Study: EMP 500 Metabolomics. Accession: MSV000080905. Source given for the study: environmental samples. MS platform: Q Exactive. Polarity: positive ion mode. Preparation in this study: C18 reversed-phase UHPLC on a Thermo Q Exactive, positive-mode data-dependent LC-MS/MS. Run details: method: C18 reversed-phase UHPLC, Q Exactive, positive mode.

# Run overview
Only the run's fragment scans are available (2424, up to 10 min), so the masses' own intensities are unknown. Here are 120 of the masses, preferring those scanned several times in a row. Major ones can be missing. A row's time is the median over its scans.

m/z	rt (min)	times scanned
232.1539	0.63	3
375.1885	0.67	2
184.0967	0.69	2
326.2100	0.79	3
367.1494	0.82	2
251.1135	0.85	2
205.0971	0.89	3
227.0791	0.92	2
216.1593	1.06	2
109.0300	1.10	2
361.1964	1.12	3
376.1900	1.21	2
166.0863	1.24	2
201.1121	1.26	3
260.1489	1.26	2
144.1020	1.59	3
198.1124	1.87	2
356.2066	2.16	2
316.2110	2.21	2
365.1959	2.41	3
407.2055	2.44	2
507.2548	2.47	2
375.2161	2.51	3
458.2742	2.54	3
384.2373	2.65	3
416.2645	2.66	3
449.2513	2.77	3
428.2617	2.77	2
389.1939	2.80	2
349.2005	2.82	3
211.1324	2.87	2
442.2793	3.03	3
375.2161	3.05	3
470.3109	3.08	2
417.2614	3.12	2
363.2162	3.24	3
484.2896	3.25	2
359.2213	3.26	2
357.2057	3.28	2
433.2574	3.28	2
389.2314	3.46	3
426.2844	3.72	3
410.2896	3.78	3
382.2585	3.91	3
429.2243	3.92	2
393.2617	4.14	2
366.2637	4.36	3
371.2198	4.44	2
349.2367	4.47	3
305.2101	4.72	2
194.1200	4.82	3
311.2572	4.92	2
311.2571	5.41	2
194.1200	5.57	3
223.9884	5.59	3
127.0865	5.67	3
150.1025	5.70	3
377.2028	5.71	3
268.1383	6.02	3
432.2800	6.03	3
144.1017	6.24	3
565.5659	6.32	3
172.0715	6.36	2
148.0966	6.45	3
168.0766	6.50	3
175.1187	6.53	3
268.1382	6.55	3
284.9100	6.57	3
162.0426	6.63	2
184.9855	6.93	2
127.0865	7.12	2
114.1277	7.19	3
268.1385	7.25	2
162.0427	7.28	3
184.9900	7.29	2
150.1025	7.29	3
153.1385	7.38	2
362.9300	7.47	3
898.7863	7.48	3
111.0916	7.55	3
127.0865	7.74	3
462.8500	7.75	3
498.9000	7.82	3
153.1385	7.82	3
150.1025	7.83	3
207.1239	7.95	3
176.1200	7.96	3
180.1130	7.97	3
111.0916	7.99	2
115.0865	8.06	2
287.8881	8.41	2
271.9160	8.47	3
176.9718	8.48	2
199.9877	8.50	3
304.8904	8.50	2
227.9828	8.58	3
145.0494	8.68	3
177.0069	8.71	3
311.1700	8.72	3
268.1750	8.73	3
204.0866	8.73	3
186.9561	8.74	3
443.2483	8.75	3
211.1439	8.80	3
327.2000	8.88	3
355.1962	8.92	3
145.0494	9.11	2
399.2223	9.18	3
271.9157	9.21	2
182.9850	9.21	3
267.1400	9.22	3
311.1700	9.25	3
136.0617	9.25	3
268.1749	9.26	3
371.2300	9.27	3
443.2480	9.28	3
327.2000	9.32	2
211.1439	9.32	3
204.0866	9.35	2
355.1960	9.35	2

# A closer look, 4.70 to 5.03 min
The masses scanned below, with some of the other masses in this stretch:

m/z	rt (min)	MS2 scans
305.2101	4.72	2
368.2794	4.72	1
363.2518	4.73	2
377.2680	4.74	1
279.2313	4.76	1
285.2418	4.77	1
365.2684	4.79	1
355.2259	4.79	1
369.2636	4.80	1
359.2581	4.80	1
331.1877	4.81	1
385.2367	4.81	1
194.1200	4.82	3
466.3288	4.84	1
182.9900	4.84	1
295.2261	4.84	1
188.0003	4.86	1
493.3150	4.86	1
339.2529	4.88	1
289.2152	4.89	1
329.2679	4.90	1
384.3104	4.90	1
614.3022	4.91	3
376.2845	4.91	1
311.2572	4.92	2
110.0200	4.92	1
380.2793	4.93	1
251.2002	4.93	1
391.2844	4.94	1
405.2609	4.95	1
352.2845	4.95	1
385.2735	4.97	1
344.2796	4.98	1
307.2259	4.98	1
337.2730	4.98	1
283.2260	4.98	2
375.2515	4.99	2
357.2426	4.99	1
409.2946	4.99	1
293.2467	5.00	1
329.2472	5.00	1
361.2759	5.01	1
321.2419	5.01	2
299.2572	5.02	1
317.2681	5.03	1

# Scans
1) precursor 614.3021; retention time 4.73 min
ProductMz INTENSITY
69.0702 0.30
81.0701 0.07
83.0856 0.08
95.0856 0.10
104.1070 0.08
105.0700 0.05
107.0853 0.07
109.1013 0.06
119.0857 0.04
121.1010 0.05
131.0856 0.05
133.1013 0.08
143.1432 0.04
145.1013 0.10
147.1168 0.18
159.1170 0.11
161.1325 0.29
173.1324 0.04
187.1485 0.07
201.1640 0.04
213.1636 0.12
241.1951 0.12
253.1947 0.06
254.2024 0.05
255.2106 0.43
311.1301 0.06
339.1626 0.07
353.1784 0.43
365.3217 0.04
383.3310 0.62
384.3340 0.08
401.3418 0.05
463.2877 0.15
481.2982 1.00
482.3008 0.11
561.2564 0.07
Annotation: C27H52NO10S2+; most likely C27H48O10S2 as [M+NH4]+. No structure assigned. Class: Steroids and steroid derivatives.
Peak formulas, by exact mass:
- 69.0702 C5H9+
- 81.0701 C6H9+
- 83.0856 C6H11+
- 95.0856 C7H11+
- 105.0700 C8H9+
- 107.0853 C8H11+
- 109.1013 C8H13+
- 119.0857 C9H11+
- 121.1010 C9H13+
- 131.0856 C10H11+
- 133.1013 C10H13+
- 145.1013 C11H13+
- 147.1168 C11H15+
- 159.1170 C12H15+
- 161.1325 C12H17+
- 173.1324 C13H17+
- 187.1485 C14H19+
- 201.1640 C15H21+
- 213.1636 C16H21+
- 241.1951 C18H25+
- 253.1947 C19H25+
- 255.2106 C19H27+
- 311.1301 C16H23O4S+
- 365.3217 C24H45S+
- 463.2877 C23H43O9+
- 481.2982 C23H45O10+
- 561.2564 C27H45O8S2+ (loss of 2 H2O + NH3)

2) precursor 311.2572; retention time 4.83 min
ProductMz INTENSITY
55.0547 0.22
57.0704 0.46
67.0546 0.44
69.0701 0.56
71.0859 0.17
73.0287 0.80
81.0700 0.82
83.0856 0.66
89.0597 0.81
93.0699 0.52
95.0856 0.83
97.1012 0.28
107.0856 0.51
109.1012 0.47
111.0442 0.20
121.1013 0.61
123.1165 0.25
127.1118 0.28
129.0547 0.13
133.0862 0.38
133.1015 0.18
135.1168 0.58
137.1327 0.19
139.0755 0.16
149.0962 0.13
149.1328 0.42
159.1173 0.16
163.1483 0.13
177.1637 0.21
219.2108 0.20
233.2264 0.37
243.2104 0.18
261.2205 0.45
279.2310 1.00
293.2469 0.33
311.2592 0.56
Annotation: Best ion formula, uncertain: C19H35O3+.
Peak formulas, by exact mass:
- 55.0547 C4H7+
- 57.0704 C4H9+
- 67.0546 C5H7+
- 69.0701 C5H9+
- 71.0859 C5H11+
- 73.0287 C3H5O2+
- 81.0700 C6H9+
- 83.0856 C6H11+
- 93.0699 C7H9+
- 95.0856 C7H11+
- 97.1012 C7H13+
- 107.0856 C8H11+
- 109.1012 C8H13+
- 111.0442 C6H7O2+
- 121.1013 C9H13+
- 123.1165 C9H15+
- 127.1118 C8H15O+
- 129.0547 C6H9O3+
- 133.1015 C10H13+
- 135.1168 C10H15+
- 137.1327 C10H17+
- 139.0755 C8H11O2+
- 149.0962 C10H13O+
- 149.1328 C11H17+
- 159.1173 C12H15+
- 163.1483 C12H19+
- 177.1637 C13H21+
- 219.2108 C16H27+ (loss of C3H8O3)
- 233.2264 C17H29+ (loss of C2H6O3)
- 243.2104 C18H27+
- 261.2205 C18H29O+
- 279.2310 C18H31O2+ (loss of CH4O)
- 293.2469 C19H33O2+ (loss of H2O)
- 311.2592 C19H35O3+ (precursor)

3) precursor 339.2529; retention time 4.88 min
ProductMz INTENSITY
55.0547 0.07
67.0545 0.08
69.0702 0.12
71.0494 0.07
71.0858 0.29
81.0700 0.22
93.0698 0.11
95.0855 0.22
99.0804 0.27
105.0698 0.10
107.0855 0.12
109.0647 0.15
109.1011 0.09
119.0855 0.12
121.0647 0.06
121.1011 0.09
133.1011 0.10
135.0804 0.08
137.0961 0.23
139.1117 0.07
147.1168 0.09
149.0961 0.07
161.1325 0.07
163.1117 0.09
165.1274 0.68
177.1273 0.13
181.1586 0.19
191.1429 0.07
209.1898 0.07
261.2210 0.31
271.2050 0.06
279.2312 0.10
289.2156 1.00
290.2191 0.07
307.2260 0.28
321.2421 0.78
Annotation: C20H35O4+; most likely C20H34O4 as [M+H]+. No structure assigned.
Peak formulas, by exact mass:
- 55.0547 C4H7+
- 67.0545 C5H7+
- 69.0702 C5H9+
- 71.0494 C4H7O+
- 71.0858 C5H11+
- 81.0700 C6H9+
- 93.0698 C7H9+
- 95.0855 C7H11+
- 99.0804 C6H11O+
- 105.0698 C8H9+
- 107.0855 C8H11+
- 109.0647 C7H9O+
- 109.1011 C8H13+
- 119.0855 C9H11+
- 121.0647 C8H9O+
- 121.1011 C9H13+
- 133.1011 C10H13+
- 135.0804 C9H11O+
- 137.0961 C9H13O+
- 139.1117 C9H15O+
- 147.1168 C11H15+
- 149.0961 C10H13O+
- 161.1325 C12H17+
- 163.1117 C11H15O+
- 165.1274 C11H17O+
- 177.1273 C12H17O+
- 181.1586 C12H21O+
- 191.1429 C13H19O+
- 209.1898 C14H25O+
- 261.2210 C18H29O+ (loss of C2H6O3)
- 271.2050 C19H27O+
- 279.2312 C18H31O2+ (loss of C2H4O2)
- 289.2156 C19H29O2+
- 307.2260 C19H31O3+ (loss of CH4O)
- 321.2421 C20H33O3+ (loss of H2O)

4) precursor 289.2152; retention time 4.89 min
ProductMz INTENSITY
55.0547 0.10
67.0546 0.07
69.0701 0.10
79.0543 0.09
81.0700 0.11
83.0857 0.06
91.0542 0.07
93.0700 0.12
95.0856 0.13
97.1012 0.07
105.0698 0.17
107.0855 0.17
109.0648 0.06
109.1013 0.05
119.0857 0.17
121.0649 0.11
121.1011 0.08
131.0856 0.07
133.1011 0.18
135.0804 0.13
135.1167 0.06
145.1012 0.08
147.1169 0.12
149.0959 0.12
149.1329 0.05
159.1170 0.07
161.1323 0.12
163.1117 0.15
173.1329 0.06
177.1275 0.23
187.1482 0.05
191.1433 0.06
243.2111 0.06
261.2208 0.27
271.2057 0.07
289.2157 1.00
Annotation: Composition C19H29O2+; not identified further.
Peak formulas, by exact mass:
- 55.0547 C4H7+
- 67.0546 C5H7+
- 69.0701 C5H9+
- 79.0543 C6H7+
- 81.0700 C6H9+
- 83.0857 C6H11+
- 91.0542 C7H7+
- 93.0700 C7H9+
- 95.0856 C7H11+
- 97.1012 C7H13+
- 105.0698 C8H9+
- 107.0855 C8H11+
- 109.0648 C7H9O+
- 109.1013 C8H13+
- 119.0857 C9H11+
- 121.0649 C8H9O+
- 121.1011 C9H13+
- 131.0856 C10H11+
- 133.1011 C10H13+
- 135.0804 C9H11O+
- 135.1167 C10H15+
- 145.1012 C11H13+
- 147.1169 C11H15+
- 149.0959 C10H13O+
- 149.1329 C11H17+
- 159.1170 C12H15+
- 161.1323 C12H17+
- 163.1117 C11H15O+
- 173.1329 C13H17+
- 177.1275 C12H17O+
- 187.1482 C14H19+
- 191.1433 C13H19O+ (loss of C6H10O)
- 243.2111 C18H27+ (loss of CH2O2)
- 261.2208 C18H29O+ (loss of CO)
- 271.2057 C19H27O+ (loss of H2O)
- 289.2157 C19H29O2+ (precursor)

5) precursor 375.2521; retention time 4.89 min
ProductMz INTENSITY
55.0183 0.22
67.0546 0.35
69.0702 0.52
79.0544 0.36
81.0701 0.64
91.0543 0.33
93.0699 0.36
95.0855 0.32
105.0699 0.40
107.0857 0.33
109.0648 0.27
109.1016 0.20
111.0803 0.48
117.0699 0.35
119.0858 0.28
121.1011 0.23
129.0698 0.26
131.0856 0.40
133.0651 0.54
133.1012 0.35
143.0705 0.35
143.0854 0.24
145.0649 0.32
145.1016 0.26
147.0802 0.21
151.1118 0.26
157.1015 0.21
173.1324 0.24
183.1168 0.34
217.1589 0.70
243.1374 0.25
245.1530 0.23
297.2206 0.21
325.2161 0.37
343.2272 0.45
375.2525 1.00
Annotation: C23H35O4+; most likely C23H34O4 as [M+H]+. No structure assigned.
Peak formulas, by exact mass:
- 55.0183 C3H3O+
- 67.0546 C5H7+
- 69.0702 C5H9+
- 79.0544 C6H7+
- 81.0701 C6H9+
- 91.0543 C7H7+
- 93.0699 C7H9+
- 95.0855 C7H11+
- 105.0699 C8H9+
- 107.0857 C8H11+
- 109.0648 C7H9O+
- 109.1016 C8H13+
- 111.0803 C7H11O+
- 117.0699 C9H9+
- 119.0858 C9H11+
- 121.1011 C9H13+
- 129.0698 C10H9+
- 131.0856 C10H11+
- 133.0651 C9H9O+
- 133.1012 C10H13+
- 143.0705 C7H11O3+
- 143.0854 C11H11+
- 145.0649 C10H9O+
- 145.1016 C11H13+
- 147.0802 C10H11O+
- 151.1118 C10H15O+
- 157.1015 C12H13+
- 173.1324 C13H17+
- 183.1168 C14H15+
- 217.1589 C15H21O+
- 243.1374 C16H19O2+
- 245.1530 C16H21O2+
- 297.2206 C21H29O+ (loss of C2H6O3)
- 325.2161 C22H29O2+
- 343.2272 C22H31O3+ (loss of CH4O)
- 375.2525 C23H35O4+ (precursor)

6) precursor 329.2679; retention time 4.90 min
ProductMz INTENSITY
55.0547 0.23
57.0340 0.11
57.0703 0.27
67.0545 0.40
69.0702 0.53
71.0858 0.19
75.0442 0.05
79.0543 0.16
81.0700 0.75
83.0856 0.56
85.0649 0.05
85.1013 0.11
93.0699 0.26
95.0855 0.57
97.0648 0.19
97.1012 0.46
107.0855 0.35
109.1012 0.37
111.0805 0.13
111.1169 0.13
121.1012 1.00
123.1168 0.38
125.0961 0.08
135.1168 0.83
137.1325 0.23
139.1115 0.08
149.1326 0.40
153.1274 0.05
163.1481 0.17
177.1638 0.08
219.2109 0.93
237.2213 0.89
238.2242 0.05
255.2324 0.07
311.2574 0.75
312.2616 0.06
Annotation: C19H37O4+; most likely C19H36O4 as [M+H]+. No structure assigned.
Peak formulas, by exact mass:
- 55.0547 C4H7+
- 57.0340 C3H5O+
- 57.0703 C4H9+
- 67.0545 C5H7+
- 69.0702 C5H9+
- 71.0858 C5H11+
- 75.0442 C3H7O2+
- 79.0543 C6H7+
- 81.0700 C6H9+
- 83.0856 C6H11+
- 85.0649 C5H9O+
- 85.1013 C6H13+
- 93.0699 C7H9+
- 95.0855 C7H11+
- 97.0648 C6H9O+
- 97.1012 C7H13+
- 107.0855 C8H11+
- 109.1012 C8H13+
- 111.0805 C7H11O+
- 111.1169 C8H15+
- 121.1012 C9H13+
- 123.1168 C9H15+
- 125.0961 C8H13O+
- 135.1168 C10H15+
- 137.1325 C10H17+
- 139.1115 C9H15O+
- 149.1326 C11H17+
- 153.1274 C10H17O+
- 163.1481 C12H19+
- 177.1638 C13H21+
- 219.2109 C16H27+
- 237.2213 C16H29O+ (loss of C3H8O3)
- 255.2324 C16H31O2+ (loss of C3H6O2)
- 311.2574 C19H35O3+ (loss of H2O)

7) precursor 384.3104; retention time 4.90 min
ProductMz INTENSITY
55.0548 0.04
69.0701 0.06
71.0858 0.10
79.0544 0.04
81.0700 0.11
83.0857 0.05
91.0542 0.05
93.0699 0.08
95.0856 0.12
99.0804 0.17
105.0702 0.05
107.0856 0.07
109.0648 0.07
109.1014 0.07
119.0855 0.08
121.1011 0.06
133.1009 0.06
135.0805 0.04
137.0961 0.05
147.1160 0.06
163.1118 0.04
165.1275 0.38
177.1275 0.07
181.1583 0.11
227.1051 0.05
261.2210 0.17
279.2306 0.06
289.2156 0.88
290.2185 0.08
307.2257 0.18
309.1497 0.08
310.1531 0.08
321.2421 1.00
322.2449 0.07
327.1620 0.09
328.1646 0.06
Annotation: C22H42NO4+; most likely C22H38O4 as [M+NH4]+. No structure assigned.
Peak formulas, by exact mass:
- 55.0548 C4H7+
- 69.0701 C5H9+
- 71.0858 C5H11+
- 81.0700 C6H9+
- 83.0857 C6H11+
- 91.0542 C7H7+
- 93.0699 C7H9+
- 95.0856 C7H11+
- 99.0804 C6H11O+
- 105.0702 C8H9+
- 107.0856 C8H11+
- 109.0648 C7H9O+
- 109.1014 C8H13+
- 119.0855 C9H11+
- 121.1011 C9H13+
- 133.1009 C10H13+
- 137.0961 C9H13O+
- 147.1160 C11H15+
- 163.1118 C11H15O+
- 165.1275 C11H17O+
- 177.1275 C12H17O+
- 181.1583 C12H21O+
- 279.2306 C18H31O2+
- 289.2156 C19H29O2+
- 307.2257 C19H31O3+
- 321.2421 C20H33O3+

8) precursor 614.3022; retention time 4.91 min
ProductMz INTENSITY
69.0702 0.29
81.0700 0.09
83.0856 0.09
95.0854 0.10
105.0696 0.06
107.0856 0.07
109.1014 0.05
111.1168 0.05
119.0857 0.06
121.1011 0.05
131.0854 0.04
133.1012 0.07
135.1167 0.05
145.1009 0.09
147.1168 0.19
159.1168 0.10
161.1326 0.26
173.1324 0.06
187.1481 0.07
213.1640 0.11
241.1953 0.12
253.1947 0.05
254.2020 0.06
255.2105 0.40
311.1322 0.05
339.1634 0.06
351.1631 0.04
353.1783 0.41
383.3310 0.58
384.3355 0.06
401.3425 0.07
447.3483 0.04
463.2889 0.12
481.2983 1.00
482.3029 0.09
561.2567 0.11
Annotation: C27H52NO10S2+; most likely C27H48O10S2 as [M+NH4]+. No structure assigned. Class: Steroids and steroid derivatives.
Peak formulas, by exact mass:
- 69.0702 C5H9+
- 81.0700 C6H9+
- 83.0856 C6H11+
- 95.0854 C7H11+
- 105.0696 C8H9+
- 107.0856 C8H11+
- 109.1014 C8H13+
- 111.1168 C8H15+
- 119.0857 C9H11+
- 121.1011 C9H13+
- 131.0854 C10H11+
- 133.1012 C10H13+
- 135.1167 C10H15+
- 145.1009 C11H13+
- 147.1168 C11H15+
- 159.1168 C12H15+
- 161.1326 C12H17+
- 173.1324 C13H17+
- 187.1481 C14H19+
- 213.1640 C16H21+
- 241.1953 C18H25+
- 253.1947 C19H25+
- 255.2105 C19H27+
- 339.1634 C14H27O9+
- 351.1631 C15H27O9+
- 481.2983 C23H45O10+
- 561.2567 C27H45O8S2+ (loss of 2 H2O + NH3)

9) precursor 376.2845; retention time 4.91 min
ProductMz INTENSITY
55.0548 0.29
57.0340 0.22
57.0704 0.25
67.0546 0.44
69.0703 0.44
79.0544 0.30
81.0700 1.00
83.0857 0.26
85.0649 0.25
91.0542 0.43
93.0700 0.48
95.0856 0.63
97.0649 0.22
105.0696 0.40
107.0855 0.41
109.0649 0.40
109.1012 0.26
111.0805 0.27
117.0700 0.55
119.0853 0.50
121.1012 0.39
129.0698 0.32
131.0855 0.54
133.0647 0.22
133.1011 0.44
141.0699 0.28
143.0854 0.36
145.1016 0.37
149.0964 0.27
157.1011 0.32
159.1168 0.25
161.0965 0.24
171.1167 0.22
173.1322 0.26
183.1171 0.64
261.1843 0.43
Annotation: Composition C23H38NO3+; not identified further. Class: Carboxylic acids and derivatives.
Peak formulas, by exact mass:
- 55.0548 C4H7+
- 57.0340 C3H5O+
- 57.0704 C4H9+
- 67.0546 C5H7+
- 69.0703 C5H9+
- 79.0544 C6H7+
- 81.0700 C6H9+
- 83.0857 C6H11+
- 85.0649 C5H9O+
- 91.0542 C7H7+
- 93.0700 C7H9+
- 95.0856 C7H11+
- 97.0649 C6H9O+
- 105.0696 C8H9+
- 107.0855 C8H11+
- 109.0649 C7H9O+
- 109.1012 C8H13+
- 111.0805 C7H11O+
- 117.0700 C9H9+
- 119.0853 C9H11+
- 121.1012 C9H13+
- 129.0698 C10H9+
- 131.0855 C10H11+
- 133.0647 C9H9O+
- 133.1011 C10H13+
- 141.0699 C11H9+
- 143.0854 C11H11+
- 145.1016 C11H13+
- 149.0964 C10H13O+
- 157.1011 C12H13+
- 159.1168 C12H15+
- 161.0965 C11H13O+
- 171.1167 C13H15+
- 173.1322 C13H17+
- 183.1171 C14H15+
- 261.1843 C17H25O2+

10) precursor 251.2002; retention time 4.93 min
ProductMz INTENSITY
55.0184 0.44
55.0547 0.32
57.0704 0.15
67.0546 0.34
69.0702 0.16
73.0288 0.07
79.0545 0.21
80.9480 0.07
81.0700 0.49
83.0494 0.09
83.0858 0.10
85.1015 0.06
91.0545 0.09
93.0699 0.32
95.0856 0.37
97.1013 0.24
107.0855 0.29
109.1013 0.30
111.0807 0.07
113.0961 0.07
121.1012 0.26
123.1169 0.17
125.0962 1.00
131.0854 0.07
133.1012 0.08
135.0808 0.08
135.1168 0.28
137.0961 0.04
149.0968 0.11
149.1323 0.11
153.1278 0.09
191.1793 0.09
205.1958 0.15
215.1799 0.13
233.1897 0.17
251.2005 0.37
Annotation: Composition C16H27O2+; not identified further.
Peak formulas, by exact mass:
- 55.0184 C3H3O+
- 55.0547 C4H7+
- 57.0704 C4H9+
- 67.0546 C5H7+
- 69.0702 C5H9+
- 73.0288 C3H5O2+
- 79.0545 C6H7+
- 81.0700 C6H9+
- 83.0494 C5H7O+
- 83.0858 C6H11+
- 85.1015 C6H13+
- 91.0545 C7H7+
- 93.0699 C7H9+
- 95.0856 C7H11+
- 97.1013 C7H13+
- 107.0855 C8H11+
- 109.1013 C8H13+
- 111.0807 C7H11O+
- 113.0961 C7H13O+
- 121.1012 C9H13+
- 123.1169 C9H15+
- 125.0962 C8H13O+
- 131.0854 C10H11+
- 133.1012 C10H13+
- 135.0808 C9H11O+
- 135.1168 C10H15+
- 149.0968 C10H13O+
- 149.1323 C11H17+
- 153.1278 C10H17O+ (loss of C6H10O)
- 191.1793 C14H23+ (loss of C2H4O2)
- 205.1958 C15H25+ (loss of CH2O2)
- 215.1799 C16H23+ (loss of 2 H2O)
- 233.1897 C16H25O+ (loss of H2O)
- 251.2005 C16H27O2+ (precursor)

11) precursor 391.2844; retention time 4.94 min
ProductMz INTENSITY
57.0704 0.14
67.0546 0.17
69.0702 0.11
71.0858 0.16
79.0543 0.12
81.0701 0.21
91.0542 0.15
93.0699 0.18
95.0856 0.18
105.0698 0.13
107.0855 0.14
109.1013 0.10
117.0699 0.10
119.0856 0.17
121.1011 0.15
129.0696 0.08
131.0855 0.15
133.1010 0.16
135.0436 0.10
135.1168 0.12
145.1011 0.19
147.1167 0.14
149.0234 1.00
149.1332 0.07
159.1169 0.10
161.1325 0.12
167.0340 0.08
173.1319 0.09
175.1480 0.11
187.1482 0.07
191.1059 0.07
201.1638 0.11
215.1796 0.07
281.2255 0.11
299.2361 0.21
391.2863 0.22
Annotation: Composition C24H39O4+; not identified further.
Peak formulas, by exact mass:
- 57.0704 C4H9+
- 67.0546 C5H7+
- 69.0702 C5H9+
- 71.0858 C5H11+
- 79.0543 C6H7+
- 81.0701 C6H9+
- 91.0542 C7H7+
- 93.0699 C7H9+
- 95.0856 C7H11+
- 105.0698 C8H9+
- 107.0855 C8H11+
- 109.1013 C8H13+
- 117.0699 C9H9+
- 119.0856 C9H11+
- 121.1011 C9H13+
- 129.0696 C10H9+
- 131.0855 C10H11+
- 133.1010 C10H13+
- 135.0436 C8H7O2+
- 135.1168 C10H15+
- 145.1011 C11H13+
- 147.1167 C11H15+
- 149.0234 C8H5O3+
- 149.1332 C11H17+
- 159.1169 C12H15+
- 161.1325 C12H17+
- 167.0340 C8H7O4+
- 173.1319 C13H17+
- 175.1480 C13H19+
- 187.1482 C14H19+
- 191.1059 C12H15O2+
- 201.1638 C15H21+
- 215.1796 C16H23+
- 281.2255 C21H29+
- 299.2361 C21H31O+ (loss of C3H8O3)
- 391.2863 C24H39O4+ (precursor)

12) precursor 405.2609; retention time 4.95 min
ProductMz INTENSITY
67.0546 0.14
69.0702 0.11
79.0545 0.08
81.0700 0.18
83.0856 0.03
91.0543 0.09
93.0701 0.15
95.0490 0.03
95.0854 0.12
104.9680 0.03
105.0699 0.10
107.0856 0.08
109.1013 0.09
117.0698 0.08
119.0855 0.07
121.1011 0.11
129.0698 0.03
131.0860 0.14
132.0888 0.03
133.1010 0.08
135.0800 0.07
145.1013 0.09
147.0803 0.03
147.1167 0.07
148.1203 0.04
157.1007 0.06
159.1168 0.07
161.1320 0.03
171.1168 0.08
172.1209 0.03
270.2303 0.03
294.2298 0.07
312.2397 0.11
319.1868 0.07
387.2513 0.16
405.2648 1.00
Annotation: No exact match. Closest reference: 2-Androstenone, CC12CCC3C(CCC4CC=CCC43C)C1CCC2=O ([M+H]+ 273.2213), shifted by +132.0423 (+C5H8O4). Likely C24H36O5, observed as [M+H]+. The formula is firmer than the structure.
Peak formulas, by exact mass:
- 67.0546 C5H7+
- 69.0702 C5H9+
- 79.0545 C6H7+
- 81.0700 C6H9+
- 83.0856 C6H11+
- 91.0543 C7H7+
- 93.0701 C7H9+
- 95.0854 C7H11+
- 105.0699 C8H9+
- 107.0856 C8H11+
- 109.1013 C8H13+
- 117.0698 C9H9+
- 119.0855 C9H11+
- 121.1011 C9H13+
- 129.0698 C10H9+
- 131.0860 C10H11+
- 133.1010 C10H13+
- 145.1013 C11H13+
- 147.1167 C11H15+
- 157.1007 C12H13+
- 159.1168 C12H15+
- 161.1320 C12H17+
- 171.1168 C13H15+
- 387.2513 C24H35O4+ (loss of H2O)
- 405.2648 C24H37O5+ (precursor)

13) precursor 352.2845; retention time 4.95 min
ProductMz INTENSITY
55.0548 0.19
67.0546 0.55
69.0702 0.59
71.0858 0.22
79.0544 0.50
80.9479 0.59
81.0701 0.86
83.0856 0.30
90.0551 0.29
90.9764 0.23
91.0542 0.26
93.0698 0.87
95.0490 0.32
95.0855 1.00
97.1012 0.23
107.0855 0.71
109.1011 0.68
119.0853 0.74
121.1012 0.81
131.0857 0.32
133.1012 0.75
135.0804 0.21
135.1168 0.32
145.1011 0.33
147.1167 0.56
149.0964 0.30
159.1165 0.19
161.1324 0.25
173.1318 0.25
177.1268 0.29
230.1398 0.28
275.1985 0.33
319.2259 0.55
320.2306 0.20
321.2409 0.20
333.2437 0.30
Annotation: Composition C21H38NO3+; not identified further.
Peak formulas, by exact mass:
- 55.0548 C4H7+
- 67.0546 C5H7+
- 69.0702 C5H9+
- 71.0858 C5H11+
- 79.0544 C6H7+
- 81.0701 C6H9+
- 83.0856 C6H11+
- 91.0542 C7H7+
- 93.0698 C7H9+
- 95.0490 C6H7O+
- 95.0855 C7H11+
- 97.1012 C7H13+
- 107.0855 C8H11+
- 109.1011 C8H13+
- 119.0853 C9H11+
- 121.1012 C9H13+
- 131.0857 C10H11+
- 133.1012 C10H13+
- 135.0804 C9H11O+
- 135.1168 C10H15+
- 145.1011 C11H13+
- 147.1167 C11H15+
- 149.0964 C10H13O+
- 159.1165 C12H15+
- 161.1324 C12H17+
- 173.1318 C13H17+
- 177.1268 C12H17O+
- 321.2409 C20H33O3+ (loss of CH5N)

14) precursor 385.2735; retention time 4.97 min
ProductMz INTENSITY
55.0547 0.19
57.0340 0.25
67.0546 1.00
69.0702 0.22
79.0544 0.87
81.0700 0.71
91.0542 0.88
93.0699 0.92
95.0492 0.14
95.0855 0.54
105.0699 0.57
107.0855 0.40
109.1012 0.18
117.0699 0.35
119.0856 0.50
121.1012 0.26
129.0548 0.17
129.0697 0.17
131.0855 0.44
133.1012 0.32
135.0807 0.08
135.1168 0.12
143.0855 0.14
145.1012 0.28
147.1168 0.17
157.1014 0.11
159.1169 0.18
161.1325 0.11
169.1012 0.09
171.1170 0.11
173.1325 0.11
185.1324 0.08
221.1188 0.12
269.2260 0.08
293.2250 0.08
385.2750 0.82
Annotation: Composition C25H37O3+; not identified further.
Peak formulas, by exact mass:
- 55.0547 C4H7+
- 57.0340 C3H5O+
- 67.0546 C5H7+
- 69.0702 C5H9+
- 79.0544 C6H7+
- 81.0700 C6H9+
- 91.0542 C7H7+
- 93.0699 C7H9+
- 95.0492 C6H7O+
- 95.0855 C7H11+
- 105.0699 C8H9+
- 107.0855 C8H11+
- 109.1012 C8H13+
- 117.0699 C9H9+
- 119.0856 C9H11+
- 121.1012 C9H13+
- 129.0548 C6H9O3+
- 129.0697 C10H9+
- 131.0855 C10H11+
- 133.1012 C10H13+
- 135.0807 C9H11O+
- 135.1168 C10H15+
- 143.0855 C11H11+
- 145.1012 C11H13+
- 147.1168 C11H15+
- 157.1014 C12H13+
- 159.1169 C12H15+
- 161.1325 C12H17+
- 169.1012 C13H13+
- 171.1170 C13H15+
- 173.1325 C13H17+
- 185.1324 C14H17+
- 269.2260 C20H29+
- 293.2250 C22H29+ (loss of C3H8O3)
- 385.2750 C25H37O3+ (precursor)

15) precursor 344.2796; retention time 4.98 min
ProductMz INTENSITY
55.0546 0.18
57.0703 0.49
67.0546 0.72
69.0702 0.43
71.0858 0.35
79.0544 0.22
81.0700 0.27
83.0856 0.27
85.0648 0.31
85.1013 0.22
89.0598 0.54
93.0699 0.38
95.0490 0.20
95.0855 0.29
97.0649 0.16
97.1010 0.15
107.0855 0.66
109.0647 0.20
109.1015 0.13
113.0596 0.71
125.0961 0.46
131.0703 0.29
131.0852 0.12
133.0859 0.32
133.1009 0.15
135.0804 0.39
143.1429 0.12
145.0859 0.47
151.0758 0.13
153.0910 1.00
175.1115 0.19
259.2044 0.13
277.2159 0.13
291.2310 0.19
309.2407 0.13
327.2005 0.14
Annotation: Composition C19H38NO4+; not identified further.
Peak formulas, by exact mass:
- 55.0546 C4H7+
- 57.0703 C4H9+
- 67.0546 C5H7+
- 69.0702 C5H9+
- 71.0858 C5H11+
- 79.0544 C6H7+
- 81.0700 C6H9+
- 83.0856 C6H11+
- 85.0648 C5H9O+
- 85.1013 C6H13+
- 93.0699 C7H9+
- 95.0490 C6H7O+
- 95.0855 C7H11+
- 97.0649 C6H9O+
- 97.1010 C7H13+
- 107.0855 C8H11+
- 109.0647 C7H9O+
- 109.1015 C8H13+
- 113.0596 C6H9O2+
- 125.0961 C8H13O+
- 131.0703 C6H11O3+
- 131.0852 C10H11+
- 133.1009 C10H13+
- 135.0804 C9H11O+
- 143.1429 C9H19O+
- 145.0859 C7H13O3+
- 151.0758 C9H11O2+
- 153.0910 C9H13O2+
- 175.1115 C12H15O+
- 259.2044 C18H27O+
- 277.2159 C18H29O2+
- 291.2310 C19H31O2+ (loss of 2 H2O + NH3)

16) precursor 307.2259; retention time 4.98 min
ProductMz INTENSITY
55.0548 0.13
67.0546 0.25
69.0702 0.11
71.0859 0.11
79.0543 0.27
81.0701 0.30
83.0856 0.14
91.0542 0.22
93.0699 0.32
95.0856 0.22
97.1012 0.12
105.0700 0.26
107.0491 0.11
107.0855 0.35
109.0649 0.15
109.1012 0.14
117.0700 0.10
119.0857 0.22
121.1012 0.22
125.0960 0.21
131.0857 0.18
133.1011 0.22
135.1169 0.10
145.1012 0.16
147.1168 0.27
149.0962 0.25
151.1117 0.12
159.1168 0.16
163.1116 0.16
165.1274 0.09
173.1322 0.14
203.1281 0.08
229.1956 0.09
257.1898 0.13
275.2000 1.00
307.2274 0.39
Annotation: Composition C19H31O3+; not identified further.
Possible structures for C19H30O3 [M+H]+ (probability):
- CCC=CCC1C(=O)C=CC1CCCCCCCC(=O)OC (10%)
- other (90%)
Peak formulas, by exact mass:
- 55.0548 C4H7+
- 67.0546 C5H7+
- 69.0702 C5H9+
- 71.0859 C5H11+
- 79.0543 C6H7+
- 81.0701 C6H9+
- 83.0856 C6H11+
- 91.0542 C7H7+
- 93.0699 C7H9+
- 95.0856 C7H11+
- 97.1012 C7H13+
- 105.0700 C8H9+
- 107.0491 C7H7O+
- 107.0855 C8H11+
- 109.0649 C7H9O+
- 109.1012 C8H13+
- 117.0700 C9H9+
- 119.0857 C9H11+
- 121.1012 C9H13+
- 125.0960 C8H13O+
- 131.0857 C10H11+
- 133.1011 C10H13+
- 135.1169 C10H15+
- 145.1012 C11H13+
- 147.1168 C11H15+
- 149.0962 C10H13O+
- 151.1117 C10H15O+
- 159.1168 C12H15+
- 163.1116 C11H15O+
- 165.1274 C11H17O+
- 173.1322 C13H17+
- 229.1956 C17H25+ (loss of C2H6O3)
- 257.1898 C18H25O+
- 275.2000 C18H27O2+ (loss of CH4O)
- 307.2274 C19H31O3+ (precursor)

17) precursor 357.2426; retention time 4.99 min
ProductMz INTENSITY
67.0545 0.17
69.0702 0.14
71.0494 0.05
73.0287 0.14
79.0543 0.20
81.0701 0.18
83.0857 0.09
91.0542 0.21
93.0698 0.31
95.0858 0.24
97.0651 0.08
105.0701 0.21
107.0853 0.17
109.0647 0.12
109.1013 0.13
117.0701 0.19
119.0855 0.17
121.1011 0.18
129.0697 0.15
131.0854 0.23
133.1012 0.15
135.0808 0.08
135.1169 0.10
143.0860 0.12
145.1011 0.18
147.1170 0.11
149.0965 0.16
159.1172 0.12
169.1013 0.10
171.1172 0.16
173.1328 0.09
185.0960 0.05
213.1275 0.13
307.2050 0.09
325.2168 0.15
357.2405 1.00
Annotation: Composition C23H33O3+; not identified further.
Peak formulas, by exact mass:
- 67.0545 C5H7+
- 69.0702 C5H9+
- 71.0494 C4H7O+
- 73.0287 C3H5O2+
- 79.0543 C6H7+
- 81.0701 C6H9+
- 83.0857 C6H11+
- 91.0542 C7H7+
- 93.0698 C7H9+
- 95.0858 C7H11+
- 97.0651 C6H9O+
- 105.0701 C8H9+
- 107.0853 C8H11+
- 109.0647 C7H9O+
- 109.1013 C8H13+
- 117.0701 C9H9+
- 119.0855 C9H11+
- 121.1011 C9H13+
- 129.0697 C10H9+
- 131.0854 C10H11+
- 133.1012 C10H13+
- 135.0808 C9H11O+
- 135.1169 C10H15+
- 143.0860 C11H11+
- 145.1011 C11H13+
- 147.1170 C11H15+
- 149.0965 C10H13O+
- 159.1172 C12H15+
- 169.1013 C13H13+
- 171.1172 C13H15+
- 173.1328 C13H17+
- 185.0960 C13H13O+
- 213.1275 C15H17O+
- 307.2050 C22H27O+
- 325.2168 C22H29O2+ (loss of CH4O)
- 357.2405 C23H33O3+ (precursor)

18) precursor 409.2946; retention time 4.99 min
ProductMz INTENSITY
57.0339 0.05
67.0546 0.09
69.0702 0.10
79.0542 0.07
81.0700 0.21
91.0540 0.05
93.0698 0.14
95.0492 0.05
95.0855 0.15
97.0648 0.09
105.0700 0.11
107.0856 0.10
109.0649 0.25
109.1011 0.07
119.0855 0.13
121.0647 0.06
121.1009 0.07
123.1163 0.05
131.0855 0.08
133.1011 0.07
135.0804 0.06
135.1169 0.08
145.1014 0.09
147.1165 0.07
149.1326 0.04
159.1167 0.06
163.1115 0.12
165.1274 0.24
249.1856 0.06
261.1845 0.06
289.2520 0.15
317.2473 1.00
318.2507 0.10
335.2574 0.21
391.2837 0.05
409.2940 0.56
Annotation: C24H41O5+; most likely C24H40O5 as [M+H]+. No structure assigned. Class: Fatty Acyls.
Peak formulas, by exact mass:
- 57.0339 C3H5O+
- 67.0546 C5H7+
- 69.0702 C5H9+
- 79.0542 C6H7+
- 81.0700 C6H9+
- 91.0540 C7H7+
- 93.0698 C7H9+
- 95.0492 C6H7O+
- 95.0855 C7H11+
- 97.0648 C6H9O+
- 105.0700 C8H9+
- 107.0856 C8H11+
- 109.0649 C7H9O+
- 109.1011 C8H13+
- 119.0855 C9H11+
- 121.0647 C8H9O+
- 121.1009 C9H13+
- 123.1163 C9H15+
- 131.0855 C10H11+
- 133.1011 C10H13+
- 135.0804 C9H11O+
- 135.1169 C10H15+
- 145.1014 C11H13+
- 147.1165 C11H15+
- 149.1326 C11H17+
- 159.1167 C12H15+
- 163.1115 C11H15O+
- 165.1274 C11H17O+
- 249.1856 C16H25O2+
- 261.1845 C17H25O2+
- 289.2520 C20H33O+
- 317.2473 C21H33O2+ (loss of C3H8O3)
- 335.2574 C21H35O3+ (loss of C3H6O2)
- 391.2837 C24H39O4+ (loss of H2O)
- 409.2940 C24H41O5+ (precursor)

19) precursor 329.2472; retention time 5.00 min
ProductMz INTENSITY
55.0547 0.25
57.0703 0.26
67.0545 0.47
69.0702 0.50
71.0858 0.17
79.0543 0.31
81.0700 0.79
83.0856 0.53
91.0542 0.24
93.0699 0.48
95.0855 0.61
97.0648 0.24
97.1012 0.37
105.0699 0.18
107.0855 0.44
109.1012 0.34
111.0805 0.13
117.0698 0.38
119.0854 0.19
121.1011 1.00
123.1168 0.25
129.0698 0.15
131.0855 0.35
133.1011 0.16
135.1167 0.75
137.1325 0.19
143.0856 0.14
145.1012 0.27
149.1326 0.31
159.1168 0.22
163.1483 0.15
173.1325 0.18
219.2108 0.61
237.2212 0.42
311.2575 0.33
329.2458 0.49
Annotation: Composition C22H33O2+; not identified further.
Peak formulas, by exact mass:
- 55.0547 C4H7+
- 57.0703 C4H9+
- 67.0545 C5H7+
- 69.0702 C5H9+
- 71.0858 C5H11+
- 79.0543 C6H7+
- 81.0700 C6H9+
- 83.0856 C6H11+
- 91.0542 C7H7+
- 93.0699 C7H9+
- 95.0855 C7H11+
- 97.0648 C6H9O+
- 97.1012 C7H13+
- 105.0699 C8H9+
- 107.0855 C8H11+
- 109.1012 C8H13+
- 111.0805 C7H11O+
- 117.0698 C9H9+
- 119.0854 C9H11+
- 121.1011 C9H13+
- 123.1168 C9H15+
- 129.0698 C10H9+
- 131.0855 C10H11+
- 133.1011 C10H13+
- 135.1167 C10H15+
- 137.1325 C10H17+
- 143.0856 C11H11+
- 145.1012 C11H13+
- 149.1326 C11H17+
- 159.1168 C12H15+
- 163.1483 C12H19+
- 173.1325 C13H17+
- 219.2108 C16H27+
- 237.2212 C16H29O+ (loss of C6H4O)
- 329.2458 C22H33O2+ (precursor)

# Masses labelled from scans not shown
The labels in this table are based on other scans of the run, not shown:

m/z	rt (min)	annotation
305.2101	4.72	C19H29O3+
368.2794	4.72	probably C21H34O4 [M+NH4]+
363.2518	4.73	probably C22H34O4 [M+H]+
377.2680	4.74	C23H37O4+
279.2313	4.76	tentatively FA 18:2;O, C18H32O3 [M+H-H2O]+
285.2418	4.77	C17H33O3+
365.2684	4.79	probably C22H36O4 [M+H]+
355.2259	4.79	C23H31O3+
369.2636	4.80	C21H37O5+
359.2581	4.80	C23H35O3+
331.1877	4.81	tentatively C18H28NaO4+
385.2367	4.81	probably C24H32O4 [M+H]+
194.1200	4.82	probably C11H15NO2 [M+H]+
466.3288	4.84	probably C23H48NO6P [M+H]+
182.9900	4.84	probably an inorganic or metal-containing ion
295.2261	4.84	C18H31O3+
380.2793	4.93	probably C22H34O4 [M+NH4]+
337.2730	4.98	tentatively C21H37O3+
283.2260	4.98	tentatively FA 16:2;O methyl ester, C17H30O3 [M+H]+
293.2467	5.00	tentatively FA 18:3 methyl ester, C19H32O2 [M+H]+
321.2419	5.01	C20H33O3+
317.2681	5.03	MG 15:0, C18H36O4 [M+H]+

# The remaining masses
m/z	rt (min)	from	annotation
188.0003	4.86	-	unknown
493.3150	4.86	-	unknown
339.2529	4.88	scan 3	probably C20H34O4 [M+H]+
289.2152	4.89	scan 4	C19H29O2+
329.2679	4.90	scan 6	probably C19H36O4 [M+H]+
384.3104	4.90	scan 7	probably C22H38O4 [M+NH4]+
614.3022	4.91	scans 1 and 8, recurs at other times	probably C27H48O10S2 [M+NH4]+ (perhaps background, or a peak's tail)
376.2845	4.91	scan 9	C23H38NO3+
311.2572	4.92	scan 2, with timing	probably [M+H-H2O]+ of the molecule that gives 329.2679 (C19H36O4)
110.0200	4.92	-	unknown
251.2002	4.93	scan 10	C16H27O2+
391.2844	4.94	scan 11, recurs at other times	C24H39O4+ (perhaps background, or a peak's tail)
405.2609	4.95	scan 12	probably C24H36O5 [M+H]+
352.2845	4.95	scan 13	C21H38NO3+
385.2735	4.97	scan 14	C25H37O3+
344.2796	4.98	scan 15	C19H38NO4+
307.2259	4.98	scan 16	C19H31O3+
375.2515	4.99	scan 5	probably C23H34O4 [M+H]+
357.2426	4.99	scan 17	C23H33O3+
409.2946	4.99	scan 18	probably C24H40O5 [M+H]+
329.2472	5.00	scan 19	C22H33O2+
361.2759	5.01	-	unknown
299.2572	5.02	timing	probably [M+H-H2O]+ of the molecule that gives 317.2681 (MG 15:0)

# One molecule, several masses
- At 4.90 min, 2 masses probably come from one molecule, C19H36O4: 329.2679 [M+H]+ and 311.2572 [M+H-H2O]+.
- At 5.03 min, 2 masses probably come from one molecule, MG 15:0 (C18H36O4): 317.2681 [M+H]+ and 299.2572 [M+H-H2O]+.